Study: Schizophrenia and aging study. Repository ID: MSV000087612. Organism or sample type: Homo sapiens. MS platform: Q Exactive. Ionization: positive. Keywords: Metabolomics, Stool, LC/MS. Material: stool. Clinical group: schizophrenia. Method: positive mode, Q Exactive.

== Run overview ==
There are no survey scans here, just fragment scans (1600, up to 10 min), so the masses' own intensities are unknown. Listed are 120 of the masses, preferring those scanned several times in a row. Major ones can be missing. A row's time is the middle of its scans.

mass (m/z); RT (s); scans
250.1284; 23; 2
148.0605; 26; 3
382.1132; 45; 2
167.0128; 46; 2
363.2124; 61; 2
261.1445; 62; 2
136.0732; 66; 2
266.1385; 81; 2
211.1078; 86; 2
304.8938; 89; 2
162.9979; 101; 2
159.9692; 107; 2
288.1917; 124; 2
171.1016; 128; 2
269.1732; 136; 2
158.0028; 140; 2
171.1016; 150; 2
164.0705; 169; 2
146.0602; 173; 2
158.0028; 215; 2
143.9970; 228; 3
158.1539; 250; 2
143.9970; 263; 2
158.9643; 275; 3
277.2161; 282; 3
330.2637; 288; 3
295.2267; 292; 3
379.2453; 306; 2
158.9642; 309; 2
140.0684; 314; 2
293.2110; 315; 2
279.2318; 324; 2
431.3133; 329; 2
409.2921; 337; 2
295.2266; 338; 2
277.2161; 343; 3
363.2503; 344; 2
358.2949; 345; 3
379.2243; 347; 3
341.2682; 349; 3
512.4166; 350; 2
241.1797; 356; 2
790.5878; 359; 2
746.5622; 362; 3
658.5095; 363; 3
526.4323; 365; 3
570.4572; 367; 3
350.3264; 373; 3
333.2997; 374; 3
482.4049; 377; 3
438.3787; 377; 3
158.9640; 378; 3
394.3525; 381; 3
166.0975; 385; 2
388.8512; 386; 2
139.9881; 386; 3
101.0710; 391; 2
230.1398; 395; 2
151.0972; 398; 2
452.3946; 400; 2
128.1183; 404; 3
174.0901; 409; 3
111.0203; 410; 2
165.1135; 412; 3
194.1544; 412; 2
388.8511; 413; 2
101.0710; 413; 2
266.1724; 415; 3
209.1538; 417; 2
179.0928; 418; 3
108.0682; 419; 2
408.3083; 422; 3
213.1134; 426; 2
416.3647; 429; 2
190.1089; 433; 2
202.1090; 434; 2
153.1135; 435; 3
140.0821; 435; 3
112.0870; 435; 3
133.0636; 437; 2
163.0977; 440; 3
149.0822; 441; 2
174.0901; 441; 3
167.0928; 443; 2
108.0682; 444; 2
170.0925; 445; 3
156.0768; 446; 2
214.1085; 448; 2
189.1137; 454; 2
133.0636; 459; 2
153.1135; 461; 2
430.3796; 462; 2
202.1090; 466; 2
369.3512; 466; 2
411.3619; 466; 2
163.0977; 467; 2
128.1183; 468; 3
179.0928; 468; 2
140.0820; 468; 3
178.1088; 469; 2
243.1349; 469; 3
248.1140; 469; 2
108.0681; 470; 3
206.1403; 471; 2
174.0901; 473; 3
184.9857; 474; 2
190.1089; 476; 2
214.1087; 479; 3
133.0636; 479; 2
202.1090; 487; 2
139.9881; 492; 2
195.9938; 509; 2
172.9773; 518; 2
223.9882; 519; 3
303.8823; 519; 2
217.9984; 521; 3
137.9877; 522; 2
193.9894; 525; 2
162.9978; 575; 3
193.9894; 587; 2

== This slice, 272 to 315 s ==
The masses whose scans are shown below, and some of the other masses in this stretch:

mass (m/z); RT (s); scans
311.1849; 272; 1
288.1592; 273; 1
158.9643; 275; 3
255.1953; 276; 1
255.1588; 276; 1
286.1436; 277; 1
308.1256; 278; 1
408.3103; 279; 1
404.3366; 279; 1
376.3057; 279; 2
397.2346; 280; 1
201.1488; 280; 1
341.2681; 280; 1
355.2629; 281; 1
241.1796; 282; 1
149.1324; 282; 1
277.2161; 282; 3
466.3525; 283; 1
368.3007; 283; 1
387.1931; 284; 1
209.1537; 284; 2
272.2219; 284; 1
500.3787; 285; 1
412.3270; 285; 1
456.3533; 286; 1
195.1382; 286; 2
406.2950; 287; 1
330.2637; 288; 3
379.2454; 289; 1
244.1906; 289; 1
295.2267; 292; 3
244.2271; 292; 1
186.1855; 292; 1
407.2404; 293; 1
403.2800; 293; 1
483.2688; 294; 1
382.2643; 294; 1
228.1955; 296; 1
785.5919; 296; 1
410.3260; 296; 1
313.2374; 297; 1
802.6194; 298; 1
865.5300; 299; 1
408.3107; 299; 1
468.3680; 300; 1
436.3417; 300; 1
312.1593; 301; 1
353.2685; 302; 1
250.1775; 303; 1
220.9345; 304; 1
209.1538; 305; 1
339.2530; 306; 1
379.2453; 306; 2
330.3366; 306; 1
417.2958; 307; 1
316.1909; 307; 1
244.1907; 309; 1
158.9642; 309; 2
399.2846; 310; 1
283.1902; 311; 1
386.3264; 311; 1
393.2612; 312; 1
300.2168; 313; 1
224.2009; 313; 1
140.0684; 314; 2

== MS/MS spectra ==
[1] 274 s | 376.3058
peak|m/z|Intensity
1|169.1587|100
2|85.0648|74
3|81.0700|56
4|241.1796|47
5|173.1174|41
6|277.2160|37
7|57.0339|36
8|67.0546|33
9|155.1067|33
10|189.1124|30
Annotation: Ion C20H42NO5+, likely [M+NH4]+ of C20H38O5; structure open.
Fragment ions: m/z 57.0339 C3H5O+ | m/z 67.0546 C5H7+ | m/z 81.0700 C6H9+ | m/z 85.0648 C5H9O+ | m/z 155.1067 C9H15O2+ | m/z 169.1587 C11H21O+ | m/z 173.1174 C9H17O3+ | m/z 189.1124 C9H17O4+ | m/z 277.2160 C18H29O2+

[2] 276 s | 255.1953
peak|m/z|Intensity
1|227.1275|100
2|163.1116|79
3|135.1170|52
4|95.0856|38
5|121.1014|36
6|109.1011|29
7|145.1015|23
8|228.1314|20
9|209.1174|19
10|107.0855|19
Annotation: The ion is C15H27O3+.
Fragment ions: m/z 95.0856 C7H11+ | m/z 107.0855 C8H11+ | m/z 109.1011 C8H13+ | m/z 121.1014 C9H13+ | m/z 135.1170 C10H15+

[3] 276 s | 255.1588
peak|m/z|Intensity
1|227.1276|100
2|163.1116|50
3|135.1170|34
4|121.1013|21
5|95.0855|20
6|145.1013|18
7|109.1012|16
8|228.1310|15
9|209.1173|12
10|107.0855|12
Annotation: Ion C14H23O4+, likely [M+H]+ of C14H22O4; structure open.
Fragment ions: m/z 95.0855 C7H11+ | m/z 107.0855 C8H11+ | m/z 109.1012 C8H13+ | m/z 121.1013 C9H13+ | m/z 135.1170 C10H15+ | m/z 145.1013 C11H13+ | m/z 163.1116 C11H15O+ loss of C3H8O3 | m/z 209.1173 C12H17O3+ loss of C2H6O | m/z 227.1276 C12H19O4+ loss of C2H4

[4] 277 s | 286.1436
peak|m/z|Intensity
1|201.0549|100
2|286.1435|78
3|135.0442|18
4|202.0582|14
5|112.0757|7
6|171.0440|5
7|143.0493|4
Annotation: Level 2: Piperine | C17H19NO3 | [M+H]+ | O=C(C=CC=Cc1ccc2c(c1)OCO2)N1CCCCC1.
Fragment ions: m/z 112.0757 C6H10NO+ | m/z 135.0442 C8H7O2+ | m/z 143.0493 C10H7O+ | m/z 171.0440 C11H7O2+ | m/z 201.0549 C12H9O3+ loss of C5H11N | m/z 286.1435 C17H20NO3+ precursor

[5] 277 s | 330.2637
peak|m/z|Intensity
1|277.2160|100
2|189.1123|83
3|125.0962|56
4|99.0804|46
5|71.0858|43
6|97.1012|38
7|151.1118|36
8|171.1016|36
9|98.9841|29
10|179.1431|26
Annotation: Ion C18H36NO4+, likely [M+NH4]+ of C18H32O4; structure open. Class: Fatty Acyls.
Fragment ions: m/z 71.0858 C5H11+ | m/z 97.1012 C7H13+ | m/z 99.0804 C6H11O+ | m/z 125.0962 C8H13O+ | m/z 151.1118 C10H15O+ | m/z 171.1016 C9H15O3+ | m/z 179.1431 C12H19O+ | m/z 189.1123 C9H17O4+ | m/z 277.2160 C18H29O2+ loss of 2 H2O + NH3

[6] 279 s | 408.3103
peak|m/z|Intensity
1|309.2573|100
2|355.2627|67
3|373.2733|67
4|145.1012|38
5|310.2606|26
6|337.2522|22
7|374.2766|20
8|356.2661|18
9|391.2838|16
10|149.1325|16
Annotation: C24H38O4, [M+NH4]+: 12-Ketolithocholic acid or an isomer (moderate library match). CC(CCC(=O)O)C1CCC2C3CCC4CC(O)CCC4(C)C3CC(=O)C12C. Belongs to Steroids and steroid derivatives.
Fragment ions: m/z 145.1012 C11H13+ | m/z 149.1325 C11H17+ | m/z 309.2573 C23H33+ | m/z 337.2522 C24H33O+ | m/z 355.2627 C24H35O2+ loss of 2 H2O + NH3 | m/z 373.2733 C24H37O3+ loss of H2O + NH3 | m/z 391.2838 C24H39O4+ loss of NH3

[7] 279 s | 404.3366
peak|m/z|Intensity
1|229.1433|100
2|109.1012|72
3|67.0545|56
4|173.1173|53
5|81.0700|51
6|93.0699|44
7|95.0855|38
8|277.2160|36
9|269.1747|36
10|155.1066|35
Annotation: Ion C22H46NO5+, likely [M+NH4]+ of C22H42O5; structure open.
Fragment ions: m/z 67.0545 C5H7+ | m/z 81.0700 C6H9+ | m/z 93.0699 C7H9+ | m/z 95.0855 C7H11+ | m/z 109.1012 C8H13+ | m/z 155.1066 C9H15O2+ | m/z 173.1173 C9H17O3+

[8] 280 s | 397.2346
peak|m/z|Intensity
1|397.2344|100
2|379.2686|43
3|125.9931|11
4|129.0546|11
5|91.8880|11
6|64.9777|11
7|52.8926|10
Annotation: Appears at about the same time as scan 1, and the two masses fit one molecule, C20H38O5, as [M+NH4]+ there and [M+K]+ here. That would make the ion C20H38KO5+.

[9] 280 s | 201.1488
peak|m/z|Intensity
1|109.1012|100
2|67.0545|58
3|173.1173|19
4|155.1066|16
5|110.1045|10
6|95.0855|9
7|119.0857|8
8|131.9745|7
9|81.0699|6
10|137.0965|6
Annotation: Ion C11H21O3+, likely [M+H]+ of C11H20O3; structure open.
Fragment ions: m/z 67.0545 C5H7+ | m/z 81.0699 C6H9+ | m/z 95.0855 C7H11+ | m/z 109.1012 C8H13+ loss of C3H8O3 | m/z 119.0857 C9H11+ | m/z 137.0965 C9H13O+ | m/z 155.1066 C9H15O2+ loss of C2H6O | m/z 173.1173 C9H17O3+ loss of C2H4
Ranked candidates for C11H20O3 [M+H]+: Ethyl 9-oxononanoate, CCOC(=O)CCCCCCCC=O: 0.10 | something else: 0.90

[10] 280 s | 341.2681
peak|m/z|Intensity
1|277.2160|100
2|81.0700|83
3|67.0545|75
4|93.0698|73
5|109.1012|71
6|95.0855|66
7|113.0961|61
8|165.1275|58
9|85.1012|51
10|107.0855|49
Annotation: Level 3: related to FA 18:2;O, with +C2H4O (+44.0262 Da). Formula C20H36O4, [M+H]+. The link is tentative.
Fragment ions: m/z 67.0545 C5H7+ | m/z 81.0700 C6H9+ | m/z 85.1012 C6H13+ | m/z 93.0698 C7H9+ | m/z 95.0855 C7H11+ | m/z 107.0855 C8H11+ | m/z 109.1012 C8H13+ | m/z 113.0961 C7H13O+ | m/z 165.1275 C11H17O+

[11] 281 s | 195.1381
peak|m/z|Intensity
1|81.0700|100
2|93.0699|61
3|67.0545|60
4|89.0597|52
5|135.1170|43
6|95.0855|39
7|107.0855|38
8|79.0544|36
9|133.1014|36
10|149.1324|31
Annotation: The ion is C12H19O2+. Possibly formed in the source.
Fragment ions: m/z 67.0545 C5H7+ | m/z 79.0544 C6H7+ | m/z 81.0700 C6H9+ | m/z 93.0699 C7H9+ | m/z 95.0855 C7H11+ | m/z 107.0855 C8H11+ loss of C4H8O2 | m/z 133.1014 C10H13+ loss of C2H6O2 | m/z 135.1170 C10H15+ loss of C2H4O2 | m/z 149.1324 C11H17+ loss of CH2O2

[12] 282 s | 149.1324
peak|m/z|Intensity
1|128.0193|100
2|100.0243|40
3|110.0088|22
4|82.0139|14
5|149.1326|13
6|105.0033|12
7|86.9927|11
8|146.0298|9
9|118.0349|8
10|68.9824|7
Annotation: The ion is C11H17+. Much of the strong signal is not assigned to this ion.

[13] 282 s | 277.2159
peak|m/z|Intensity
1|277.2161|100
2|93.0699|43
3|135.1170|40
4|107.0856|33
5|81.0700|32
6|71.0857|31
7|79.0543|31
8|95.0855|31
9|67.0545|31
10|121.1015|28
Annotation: The ion is C18H29O2+.
Fragment ions: m/z 67.0545 C5H7+ | m/z 71.0857 C5H11+ | m/z 79.0543 C6H7+ | m/z 81.0700 C6H9+ | m/z 93.0699 C7H9+ | m/z 95.0855 C7H11+ | m/z 107.0856 C8H11+ | m/z 121.1015 C9H13+ | m/z 135.1170 C10H15+ | m/z 277.2161 C18H29O2+ precursor

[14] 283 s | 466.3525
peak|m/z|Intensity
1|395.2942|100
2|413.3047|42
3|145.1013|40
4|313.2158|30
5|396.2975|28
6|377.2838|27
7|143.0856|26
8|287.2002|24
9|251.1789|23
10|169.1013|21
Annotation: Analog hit: trihydroxycholestanoic acid | CC(CCCC(C)C1CCC2C3C(O)CC4CC(O)CCC4(C)C3CC(O)C12C)C(=O)O | [M+NH4]+ | delta -2.0157 | -H2. So [M+NH4]+ of C27H44O5. The scaffold is a hypothesis.
Fragment ions: m/z 143.0856 C11H11+ | m/z 145.1013 C11H13+ | m/z 169.1013 C13H13+ | m/z 251.1789 C19H23+ | m/z 377.2838 C27H37O+ | m/z 395.2942 C27H39O2+ | m/z 413.3047 C27H41O3+ loss of 2 H2O + NH3

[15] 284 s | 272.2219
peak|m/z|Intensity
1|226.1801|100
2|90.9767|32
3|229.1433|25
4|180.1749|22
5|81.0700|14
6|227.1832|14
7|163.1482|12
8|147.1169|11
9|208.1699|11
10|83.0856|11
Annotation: Ion C15H30NO3+, likely [M+H]+ of C15H29NO3; structure open.
Fragment ions: m/z 81.0700 C6H9+ | m/z 83.0856 C6H11+ | m/z 147.1169 C11H15+ | m/z 163.1482 C12H19+ | m/z 180.1749 C12H22N+ loss of C3H8O3 | m/z 208.1699 C13H22NO+ | m/z 226.1801 C13H24NO2+ loss of C2H6O

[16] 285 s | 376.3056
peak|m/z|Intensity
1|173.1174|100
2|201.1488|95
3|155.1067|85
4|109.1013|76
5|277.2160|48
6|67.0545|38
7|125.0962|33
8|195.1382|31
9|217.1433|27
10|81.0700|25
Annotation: Ion C20H42NO5+, likely [M+NH4]+ of C20H38O5; structure open.
Fragment ions: m/z 67.0545 C5H7+ | m/z 81.0700 C6H9+ | m/z 109.1013 C8H13+ | m/z 125.0962 C8H13O+ | m/z 155.1067 C9H15O2+ | m/z 173.1174 C9H17O3+ | m/z 195.1382 C12H19O2+ | m/z 201.1488 C11H21O3+ | m/z 217.1433 C11H21O4+ | m/z 277.2160 C18H29O2+

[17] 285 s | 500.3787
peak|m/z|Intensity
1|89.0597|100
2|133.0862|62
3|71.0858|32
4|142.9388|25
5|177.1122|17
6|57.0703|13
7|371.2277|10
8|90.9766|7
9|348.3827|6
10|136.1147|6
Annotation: Ion C24H54NO9+, likely [M+NH4]+ of C24H50O9; structure open.
Fragment ions: m/z 57.0703 C4H9+ | m/z 71.0858 C5H11+ | m/z 89.0597 C4H9O2+ | m/z 133.0862 C6H13O3+ | m/z 177.1122 C8H17O4+ | m/z 371.2277 C16H35O9+

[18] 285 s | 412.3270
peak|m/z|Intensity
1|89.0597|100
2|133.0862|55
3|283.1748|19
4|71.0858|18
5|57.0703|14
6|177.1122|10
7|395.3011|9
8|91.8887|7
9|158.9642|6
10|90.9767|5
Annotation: Ion C20H46NO7+, likely [M+NH4]+ of C20H42O7; structure open.
Fragment ions: m/z 57.0703 C4H9+ | m/z 71.0858 C5H11+ | m/z 89.0597 C4H9O2+ | m/z 133.0862 C6H13O3+ | m/z 177.1122 C8H17O4+ | m/z 283.1748 C12H27O7+ | m/z 395.3011 C20H43O7+ loss of NH3
Ranked candidates for C20H42O7 [M+NH4]+: CCCCCCCCOCCOCCOCCOCCOCCOCCO: 0.47 | CCCCC(CC)COCCOCCOCCOCCOCCOCCO: 0.04 | something else: 0.49

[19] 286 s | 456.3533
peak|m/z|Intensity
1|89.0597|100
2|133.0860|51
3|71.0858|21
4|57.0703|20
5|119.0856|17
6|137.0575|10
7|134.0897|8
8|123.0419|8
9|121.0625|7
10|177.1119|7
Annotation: Ion C22H50NO8+, likely [M+NH4]+ of C22H46O8; structure open.
Fragment ions: m/z 57.0703 C4H9+ | m/z 71.0858 C5H11+ | m/z 89.0597 C4H9O2+ | m/z 119.0856 C9H11+ | m/z 133.0860 C6H13O3+ | m/z 177.1119 C8H17O4+
Ranked candidates for C22H46O8 [M+NH4]+: CCCCCCCCOCCOCCOCCOCCOCCOCCOCCO: 0.47 | CCCCC(CC)COCCOCCOCCOCCOCCOCCOCCO: 0.09 | something else: 0.44

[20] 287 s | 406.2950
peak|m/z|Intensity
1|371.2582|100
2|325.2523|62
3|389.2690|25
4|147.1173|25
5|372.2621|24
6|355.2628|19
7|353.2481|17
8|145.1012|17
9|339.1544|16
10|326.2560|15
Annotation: Ion C24H40NO4+, likely [M+NH4]+ of C24H36O4; structure open. Class: Steroids and steroid derivatives.
Fragment ions: m/z 145.1012 C11H13+ | m/z 147.1173 C11H15+ | m/z 325.2523 C23H33O+ | m/z 353.2481 C24H33O2+ loss of 2 H2O + NH3 | m/z 371.2582 C24H35O3+ loss of H2O + NH3 | m/z 389.2690 C24H37O4+ loss of NH3
Ranked candidates for C24H36O4 [M+NH4]+: 3,12-Diketocholanic acid, CC(CCC(=O)O)C1CCC2C3CCC4CC(=O)CCC4(C)C3CC(=O)C12C: 0.45 | 3,7-Diketocholanic acid, CC(CCC(=O)O)C1CCC2C3C(=O)CC4CC(=O)CCC4(C)C3CCC12C: 0.07 | something else: 0.48

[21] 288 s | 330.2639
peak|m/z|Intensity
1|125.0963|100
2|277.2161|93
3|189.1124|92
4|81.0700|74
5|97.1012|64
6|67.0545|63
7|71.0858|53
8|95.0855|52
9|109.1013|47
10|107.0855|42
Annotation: The ion is C18H36NO4+.
Fragment ions: m/z 67.0545 C5H7+ | m/z 71.0858 C5H11+ | m/z 81.0700 C6H9+ | m/z 95.0855 C7H11+ | m/z 97.1012 C7H13+ | m/z 107.0855 C8H11+ | m/z 109.1013 C8H13+ | m/z 125.0963 C8H13O+ | m/z 189.1124 C9H17O4+ | m/z 277.2161 C18H29O2+ loss of 2 H2O + NH3

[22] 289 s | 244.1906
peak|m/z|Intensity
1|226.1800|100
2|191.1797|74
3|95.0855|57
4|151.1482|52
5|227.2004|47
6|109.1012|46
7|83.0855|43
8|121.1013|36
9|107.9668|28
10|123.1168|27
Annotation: The ion is C13H26NO3+.
Fragment ions: m/z 83.0855 C6H11+ | m/z 95.0855 C7H11+ | m/z 109.1012 C8H13+ | m/z 121.1013 C9H13+ | m/z 123.1168 C9H15+ | m/z 151.1482 C11H19+ loss of C2H7NO3 | m/z 226.1800 C13H24NO2+ loss of H2O

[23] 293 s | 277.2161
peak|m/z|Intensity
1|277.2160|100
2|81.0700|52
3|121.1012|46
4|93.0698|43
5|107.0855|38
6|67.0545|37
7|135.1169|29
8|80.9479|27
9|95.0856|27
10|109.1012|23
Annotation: The ion is C18H29O2+.
Fragment ions: m/z 67.0545 C5H7+ | m/z 81.0700 C6H9+ | m/z 93.0698 C7H9+ | m/z 95.0856 C7H11+ | m/z 107.0855 C8H11+ | m/z 109.1012 C8H13+ | m/z 121.1012 C9H13+ | m/z 135.1169 C10H15+ | m/z 277.2160 C18H29O2+ precursor

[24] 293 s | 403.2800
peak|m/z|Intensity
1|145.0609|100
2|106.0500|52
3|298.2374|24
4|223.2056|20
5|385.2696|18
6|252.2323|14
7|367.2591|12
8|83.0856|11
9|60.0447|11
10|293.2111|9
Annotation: Ion C20H39N2O6+, likely [M+H]+ of C20H38N2O6; structure open. Class: Carboxylic acids and derivatives.
Fragment ions: m/z 60.0447 C2H6NO+ | m/z 83.0856 C6H11+ | m/z 106.0500 C3H8NO3+ | m/z 145.0609 C5H9N2O3+ | m/z 223.2056 C15H27O+ | m/z 252.2323 C16H30NO+ | m/z 293.2111 C18H29O3+ | m/z 298.2374 C17H32NO3+ | m/z 367.2591 C20H35N2O4+ loss of 2 H2O | m/z 385.2696 C20H37N2O5+ loss of H2O
Ranked candidates for C20H38N2O6 [M+H]+: CC(C)CCCCCCCCCC(O)CC(=O)NCC(=O)NC(CO)C(=O)O (in silico): 0.12 | CCCCCCCCCCCCC(O)CC(=O)NCC(=O)NC(CO)C(=O)O (in silico): 0.06 | something else: 0.82

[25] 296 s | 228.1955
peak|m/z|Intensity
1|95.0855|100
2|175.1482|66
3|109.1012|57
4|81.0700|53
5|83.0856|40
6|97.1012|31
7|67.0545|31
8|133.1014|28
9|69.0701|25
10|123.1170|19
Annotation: The ion is C13H26NO2+. Class: Fatty Acyls.
Fragment ions: m/z 67.0545 C5H7+ | m/z 69.0701 C5H9+ | m/z 81.0700 C6H9+ | m/z 83.0856 C6H11+ | m/z 95.0855 C7H11+ | m/z 97.1012 C7H13+ | m/z 109.1012 C8H13+ | m/z 123.1170 C9H15+ | m/z 133.1014 C10H13+ | m/z 175.1482 C13H19+ loss of 2 H2O + NH3

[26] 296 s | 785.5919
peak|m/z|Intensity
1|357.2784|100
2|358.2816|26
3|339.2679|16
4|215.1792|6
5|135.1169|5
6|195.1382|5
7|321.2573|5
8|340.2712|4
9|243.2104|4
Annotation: The ion is C48H81O8+. Class: Steroids and steroid derivatives.
Fragment ions: m/z 135.1169 C10H15+ | m/z 195.1382 C12H19O2+ | m/z 215.1792 C16H23+ | m/z 243.2104 C18H27+ | m/z 321.2573 C24H33+ | m/z 339.2679 C24H35O+ | m/z 357.2784 C24H37O2+

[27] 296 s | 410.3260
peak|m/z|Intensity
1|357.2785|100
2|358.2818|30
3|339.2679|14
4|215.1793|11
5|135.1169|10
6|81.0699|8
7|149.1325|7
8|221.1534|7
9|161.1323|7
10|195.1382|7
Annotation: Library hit: Deoxycholic acid; C24H40O4; [M+NH4]+; CC(CCC(=O)O)C1CCC2C3CCC4CC(O)CCC4(C)C3CC(O)C12C. Ambiguous: ChenoDeoxyCholic acid (CC(CCC(=O)O)C1CCC2C3C(O)CC4CC(O)CCC4(C)C3CCC12C) fits too.
Fragment ions: m/z 81.0699 C6H9+ | m/z 135.1169 C10H15+ | m/z 149.1325 C11H17+ | m/z 161.1323 C12H17+ | m/z 195.1382 C12H19O2+ | m/z 215.1793 C16H23+ | m/z 221.1534 C14H21O2+ | m/z 339.2679 C24H35O+ | m/z 357.2785 C24H37O2+ loss of 2 H2O + NH3

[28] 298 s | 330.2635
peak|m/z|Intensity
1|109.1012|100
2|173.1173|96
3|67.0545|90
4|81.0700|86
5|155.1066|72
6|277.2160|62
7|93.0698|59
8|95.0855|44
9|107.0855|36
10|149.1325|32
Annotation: Ion C18H36NO4+, likely [M+NH4]+ of C18H32O4; structure open.
Fragment ions: m/z 67.0545 C5H7+ | m/z 81.0700 C6H9+ | m/z 93.0698 C7H9+ | m/z 95.0855 C7H11+ | m/z 107.0855 C8H11+ | m/z 109.1012 C8H13+ | m/z 149.1325 C11H17+ | m/z 155.1066 C9H15O2+ | m/z 173.1173 C9H17O3+ | m/z 277.2160 C18H29O2+ loss of 2 H2O + NH3

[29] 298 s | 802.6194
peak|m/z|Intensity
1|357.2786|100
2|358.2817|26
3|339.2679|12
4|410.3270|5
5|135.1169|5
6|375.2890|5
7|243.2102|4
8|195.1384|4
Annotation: Comes out with scan 27, and the two masses fit one molecule, C24H40O4, as [M+NH4]+ there and [2M+NH4]+ here. So this ion is probably C48H84NO8+.
Fragment ions: m/z 135.1169 C10H15+ | m/z 195.1384 C12H19O2+ | m/z 243.2102 C18H27+ | m/z 339.2679 C24H35O+ | m/z 357.2786 C24H37O2+ | m/z 375.2890 C24H39O3+ | m/z 410.3270 C24H44NO4+

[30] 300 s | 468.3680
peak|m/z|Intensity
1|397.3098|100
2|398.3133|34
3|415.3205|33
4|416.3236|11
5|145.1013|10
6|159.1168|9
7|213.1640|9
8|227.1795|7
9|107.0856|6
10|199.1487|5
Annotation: [M+NH4]+, C27H46O5, CC(CCCC(C)C1CCC2C3C(O)CC4CC(O)CCC4(C)C3CC(O)C12C)C(=O)O, trihydroxycholestanoic acid [level 2]. (Lipids and lipid-like molecules / Steroids and steroid derivatives).
Fragment ions: m/z 107.0856 C8H11+ | m/z 145.1013 C11H13+ | m/z 159.1168 C12H15+ | m/z 199.1487 C15H19+ | m/z 213.1640 C16H21+ | m/z 227.1795 C17H23+ | m/z 397.3098 C27H41O2+ | m/z 415.3205 C27H43O3+ loss of 2 H2O + NH3

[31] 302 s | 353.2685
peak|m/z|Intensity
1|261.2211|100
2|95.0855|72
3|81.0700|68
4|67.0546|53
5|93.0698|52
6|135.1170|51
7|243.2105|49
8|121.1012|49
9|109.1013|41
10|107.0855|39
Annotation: Lipid MG 18:3 (C21H36O4, [M+H]+); chains and positions are not fixed.
Fragment ions: m/z 67.0546 C5H7+ | m/z 81.0700 C6H9+ | m/z 93.0698 C7H9+ | m/z 95.0855 C7H11+ | m/z 107.0855 C8H11+ | m/z 109.1013 C8H13+ | m/z 121.1012 C9H13+ | m/z 135.1170 C10H15+ | m/z 243.2105 C18H27+ | m/z 261.2211 C18H29O+ loss of C3H8O3

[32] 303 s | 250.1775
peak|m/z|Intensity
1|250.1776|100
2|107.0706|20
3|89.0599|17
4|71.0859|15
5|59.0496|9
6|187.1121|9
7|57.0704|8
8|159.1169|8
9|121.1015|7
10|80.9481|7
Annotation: The ion is C13H25NNaO2+. This ion alone may not settle the call.
Fragment ions: m/z 57.0704 C4H9+ | m/z 59.0496 C3H7O+ | m/z 71.0859 C5H11+ | m/z 121.1015 C9H13+ | m/z 159.1169 C12H15+ | m/z 250.1776 C13H25NNaO2+ precursor

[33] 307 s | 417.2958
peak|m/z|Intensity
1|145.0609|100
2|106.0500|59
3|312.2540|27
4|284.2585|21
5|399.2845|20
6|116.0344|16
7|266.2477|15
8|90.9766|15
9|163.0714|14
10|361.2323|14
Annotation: Ion C21H41N2O6+, likely [M+H]+ of C21H40N2O6; structure open. Class: Carboxylic acids and derivatives.
Fragment ions: m/z 106.0500 C3H8NO3+ | m/z 116.0344 C4H6NO3+ | m/z 145.0609 C5H9N2O3+ | m/z 163.0714 C5H11N2O4+ | m/z 266.2477 C17H32NO+ | m/z 284.2585 C17H34NO2+ | m/z 312.2540 C18H34NO3+ | m/z 399.2845 C21H39N2O5+ loss of H2O
Ranked candidates for C21H40N2O6 [M+H]+: CCCCCCCCCCCCCC(O)CC(=O)NCC(=O)NC(CO)C(=O)O (in silico): 0.15 | CC(C)CCCCCCCCCCC(O)CC(=O)NCC(=O)NC(CO)C(=O)O (in silico): 0.06 | something else: 0.79

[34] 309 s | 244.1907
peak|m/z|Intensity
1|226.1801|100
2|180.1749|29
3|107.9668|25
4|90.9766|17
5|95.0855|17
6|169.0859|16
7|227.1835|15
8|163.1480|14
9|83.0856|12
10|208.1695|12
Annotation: Ion C13H26NO3+, likely [M+H]+ of C13H25NO3; structure open.
Fragment ions: m/z 83.0856 C6H11+ | m/z 95.0855 C7H11+ | m/z 163.1480 C12H19+ | m/z 180.1749 C12H22N+ loss of CH2O2 + H2O | m/z 208.1695 C13H22NO+ loss of 2 H2O | m/z 226.1801 C13H24NO2+ loss of H2O
Ranked candidates for C13H25NO3 [M+H]+: 13-amino-13-oxotridecanoic acid, NC(=O)CCCCCCCCCCCC(=O)O (in silico): 0.13 | N-Undecanoylglycine, CCCCCCCCCCC(=O)NCC(=O)O: 0.05 | something else: 0.82

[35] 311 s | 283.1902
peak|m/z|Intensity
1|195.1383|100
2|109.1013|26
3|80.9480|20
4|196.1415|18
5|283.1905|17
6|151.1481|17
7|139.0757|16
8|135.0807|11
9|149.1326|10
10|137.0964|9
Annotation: Ion C16H27O4+, likely [M+H]+ of C16H26O4; structure open.
Fragment ions: m/z 109.1013 C8H13+ | m/z 135.0807 C9H11O+ | m/z 137.0964 C9H13O+ | m/z 139.0757 C8H11O2+ | m/z 149.1326 C11H17+ | m/z 151.1481 C11H19+ | m/z 195.1383 C12H19O2+ loss of C4H8O2 | m/z 283.1905 C16H27O4+ precursor

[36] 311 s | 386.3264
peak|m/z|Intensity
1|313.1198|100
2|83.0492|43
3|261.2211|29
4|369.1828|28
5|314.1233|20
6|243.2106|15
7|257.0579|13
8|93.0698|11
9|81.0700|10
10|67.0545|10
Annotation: Best ion formula, uncertain: C22H44NO4+. Much of the strong signal is not assigned to this ion.

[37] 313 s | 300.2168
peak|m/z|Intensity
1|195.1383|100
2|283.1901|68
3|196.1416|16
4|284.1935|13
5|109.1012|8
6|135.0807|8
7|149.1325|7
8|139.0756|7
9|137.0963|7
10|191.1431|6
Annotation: Appears at about the same time as scan 35, and the two masses fit one molecule, C16H26O4, as [M+H]+ there and [M+NH4]+ here. The ion is then C16H30NO4+.
Fragment ions: m/z 109.1012 C8H13+ | m/z 135.0807 C9H11O+ | m/z 137.0963 C9H13O+ | m/z 139.0756 C8H11O2+ | m/z 149.1325 C11H17+ | m/z 191.1431 C13H19O+ | m/z 195.1383 C12H19O2+ | m/z 283.1901 C16H27O4+ loss of NH3

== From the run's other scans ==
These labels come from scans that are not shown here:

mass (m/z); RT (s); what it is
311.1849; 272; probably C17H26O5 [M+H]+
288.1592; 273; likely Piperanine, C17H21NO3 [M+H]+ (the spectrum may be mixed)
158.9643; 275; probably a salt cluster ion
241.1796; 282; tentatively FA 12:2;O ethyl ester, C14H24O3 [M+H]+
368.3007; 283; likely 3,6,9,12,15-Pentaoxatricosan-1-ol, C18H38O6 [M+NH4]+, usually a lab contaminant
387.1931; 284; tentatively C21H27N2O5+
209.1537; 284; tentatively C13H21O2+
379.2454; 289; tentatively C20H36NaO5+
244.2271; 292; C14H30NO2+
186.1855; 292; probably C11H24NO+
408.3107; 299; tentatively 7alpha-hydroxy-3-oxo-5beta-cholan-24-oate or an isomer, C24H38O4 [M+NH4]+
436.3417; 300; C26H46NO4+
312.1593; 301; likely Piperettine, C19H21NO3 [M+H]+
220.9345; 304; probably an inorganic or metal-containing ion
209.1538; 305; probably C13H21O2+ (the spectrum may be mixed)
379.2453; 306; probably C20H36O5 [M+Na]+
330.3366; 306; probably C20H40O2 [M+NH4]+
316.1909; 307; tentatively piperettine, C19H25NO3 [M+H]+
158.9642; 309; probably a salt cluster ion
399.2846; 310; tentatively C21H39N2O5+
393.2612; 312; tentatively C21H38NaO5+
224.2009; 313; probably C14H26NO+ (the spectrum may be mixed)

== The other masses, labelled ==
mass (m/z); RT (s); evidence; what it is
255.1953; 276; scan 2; C15H27O3+
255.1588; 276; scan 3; probably C14H22O4 [M+H]+
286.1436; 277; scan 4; putatively Piperine, C17H19NO3 [M+H]+
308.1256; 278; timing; probably [M+Na]+ of the molecule that gives 286.1436 (putatively Piperine)
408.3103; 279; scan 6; tentatively 12-Ketolithocholic acid or an isomer, C24H38O4 [M+NH4]+
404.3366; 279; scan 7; probably C22H42O5 [M+NH4]+
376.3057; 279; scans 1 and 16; probably C20H38O5 [M+NH4]+
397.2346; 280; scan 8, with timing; probably [M+K]+ of the molecule that gives 376.3057 (C20H38O5)
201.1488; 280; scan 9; probably C11H20O3 [M+H]+
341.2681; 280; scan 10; probably C20H36O4 [M+H]+
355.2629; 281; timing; probably [M+H-2H2O]+ of the molecule that gives 408.3103 (tentatively 12-Ketolithocholic acid or an isomer)
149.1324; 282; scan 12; probably C11H17+ (the spectrum may be mixed)
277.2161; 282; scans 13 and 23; C18H29O2+
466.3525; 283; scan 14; probably C27H44O5 [M+NH4]+
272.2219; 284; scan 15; probably C15H29NO3 [M+H]+
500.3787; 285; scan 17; probably C24H50O9 [M+NH4]+
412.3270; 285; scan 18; probably C20H42O7 [M+NH4]+
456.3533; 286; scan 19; probably C22H46O8 [M+NH4]+
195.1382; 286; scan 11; C12H19O2+
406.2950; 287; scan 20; probably C24H36O4 [M+NH4]+
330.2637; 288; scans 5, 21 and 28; probably C18H32O4 [M+NH4]+
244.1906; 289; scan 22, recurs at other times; C13H26NO3+ (perhaps background, or a peak's tail)
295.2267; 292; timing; probably [M+H-H2O]+ of the molecule that gives 330.2637 (C18H32O4)
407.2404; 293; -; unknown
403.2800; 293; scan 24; probably C20H38N2O6 [M+H]+
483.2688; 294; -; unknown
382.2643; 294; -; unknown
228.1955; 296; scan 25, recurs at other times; C13H26NO2+ (perhaps background, or a peak's tail)
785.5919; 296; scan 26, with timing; probably [2M+H]+ of the molecule that gives 410.3260 (putatively Deoxycholic acid or an isomer)
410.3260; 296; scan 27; putatively Deoxycholic acid or an isomer, C24H40O4 [M+NH4]+
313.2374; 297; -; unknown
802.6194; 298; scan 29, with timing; probably [2M+NH4]+ of the molecule that gives 410.3260 (putatively Deoxycholic acid or an isomer)
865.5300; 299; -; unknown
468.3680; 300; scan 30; putatively trihydroxycholestanoic acid, C27H46O5 [M+NH4]+
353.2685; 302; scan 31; MG 18:3, C21H36O4 [M+H]+
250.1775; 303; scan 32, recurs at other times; probably C13H25NNaO2+ (perhaps background, or a peak's tail)
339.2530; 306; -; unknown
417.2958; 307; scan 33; probably C21H40N2O6 [M+H]+
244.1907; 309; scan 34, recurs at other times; probably C13H25NO3 [M+H]+ (perhaps background, or a peak's tail)
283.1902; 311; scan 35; probably C16H26O4 [M+H]+
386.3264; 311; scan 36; tentatively C22H44NO4+ (the spectrum may be mixed)
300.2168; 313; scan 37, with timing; probably [M+NH4]+ of the molecule that gives 283.1902 (C16H26O4)
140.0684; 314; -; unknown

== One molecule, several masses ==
- At 277 s, 2 masses probably come from one molecule, putatively Piperine (C17H19NO3): 286.1436 [M+H]+ and 308.1256 [M+Na]+.
- At 279 s, 2 masses probably come from one molecule, tentatively 12-Ketolithocholic acid or an isomer (C24H38O4): 408.3103 [M+NH4]+ and 355.2629 [M+H-2H2O]+.
- At 279 s, 2 masses probably come from one molecule, C20H38O5: 376.3057 [M+NH4]+ and 397.2346 [M+K]+.
- At 288 s, 2 masses probably come from one molecule, C18H32O4: 330.2637 [M+NH4]+ and 295.2267 [M+H-H2O]+.
- At 296 s, 3 masses probably come from one molecule, putatively Deoxycholic acid or an isomer (C24H40O4): 410.3260 [M+NH4]+, 785.5919 [2M+H]+ and 802.6194 [2M+NH4]+.
- At 311 s, 2 masses probably come from one molecule, C16H26O4: 283.1902 [M+H]+ and 300.2168 [M+NH4]+.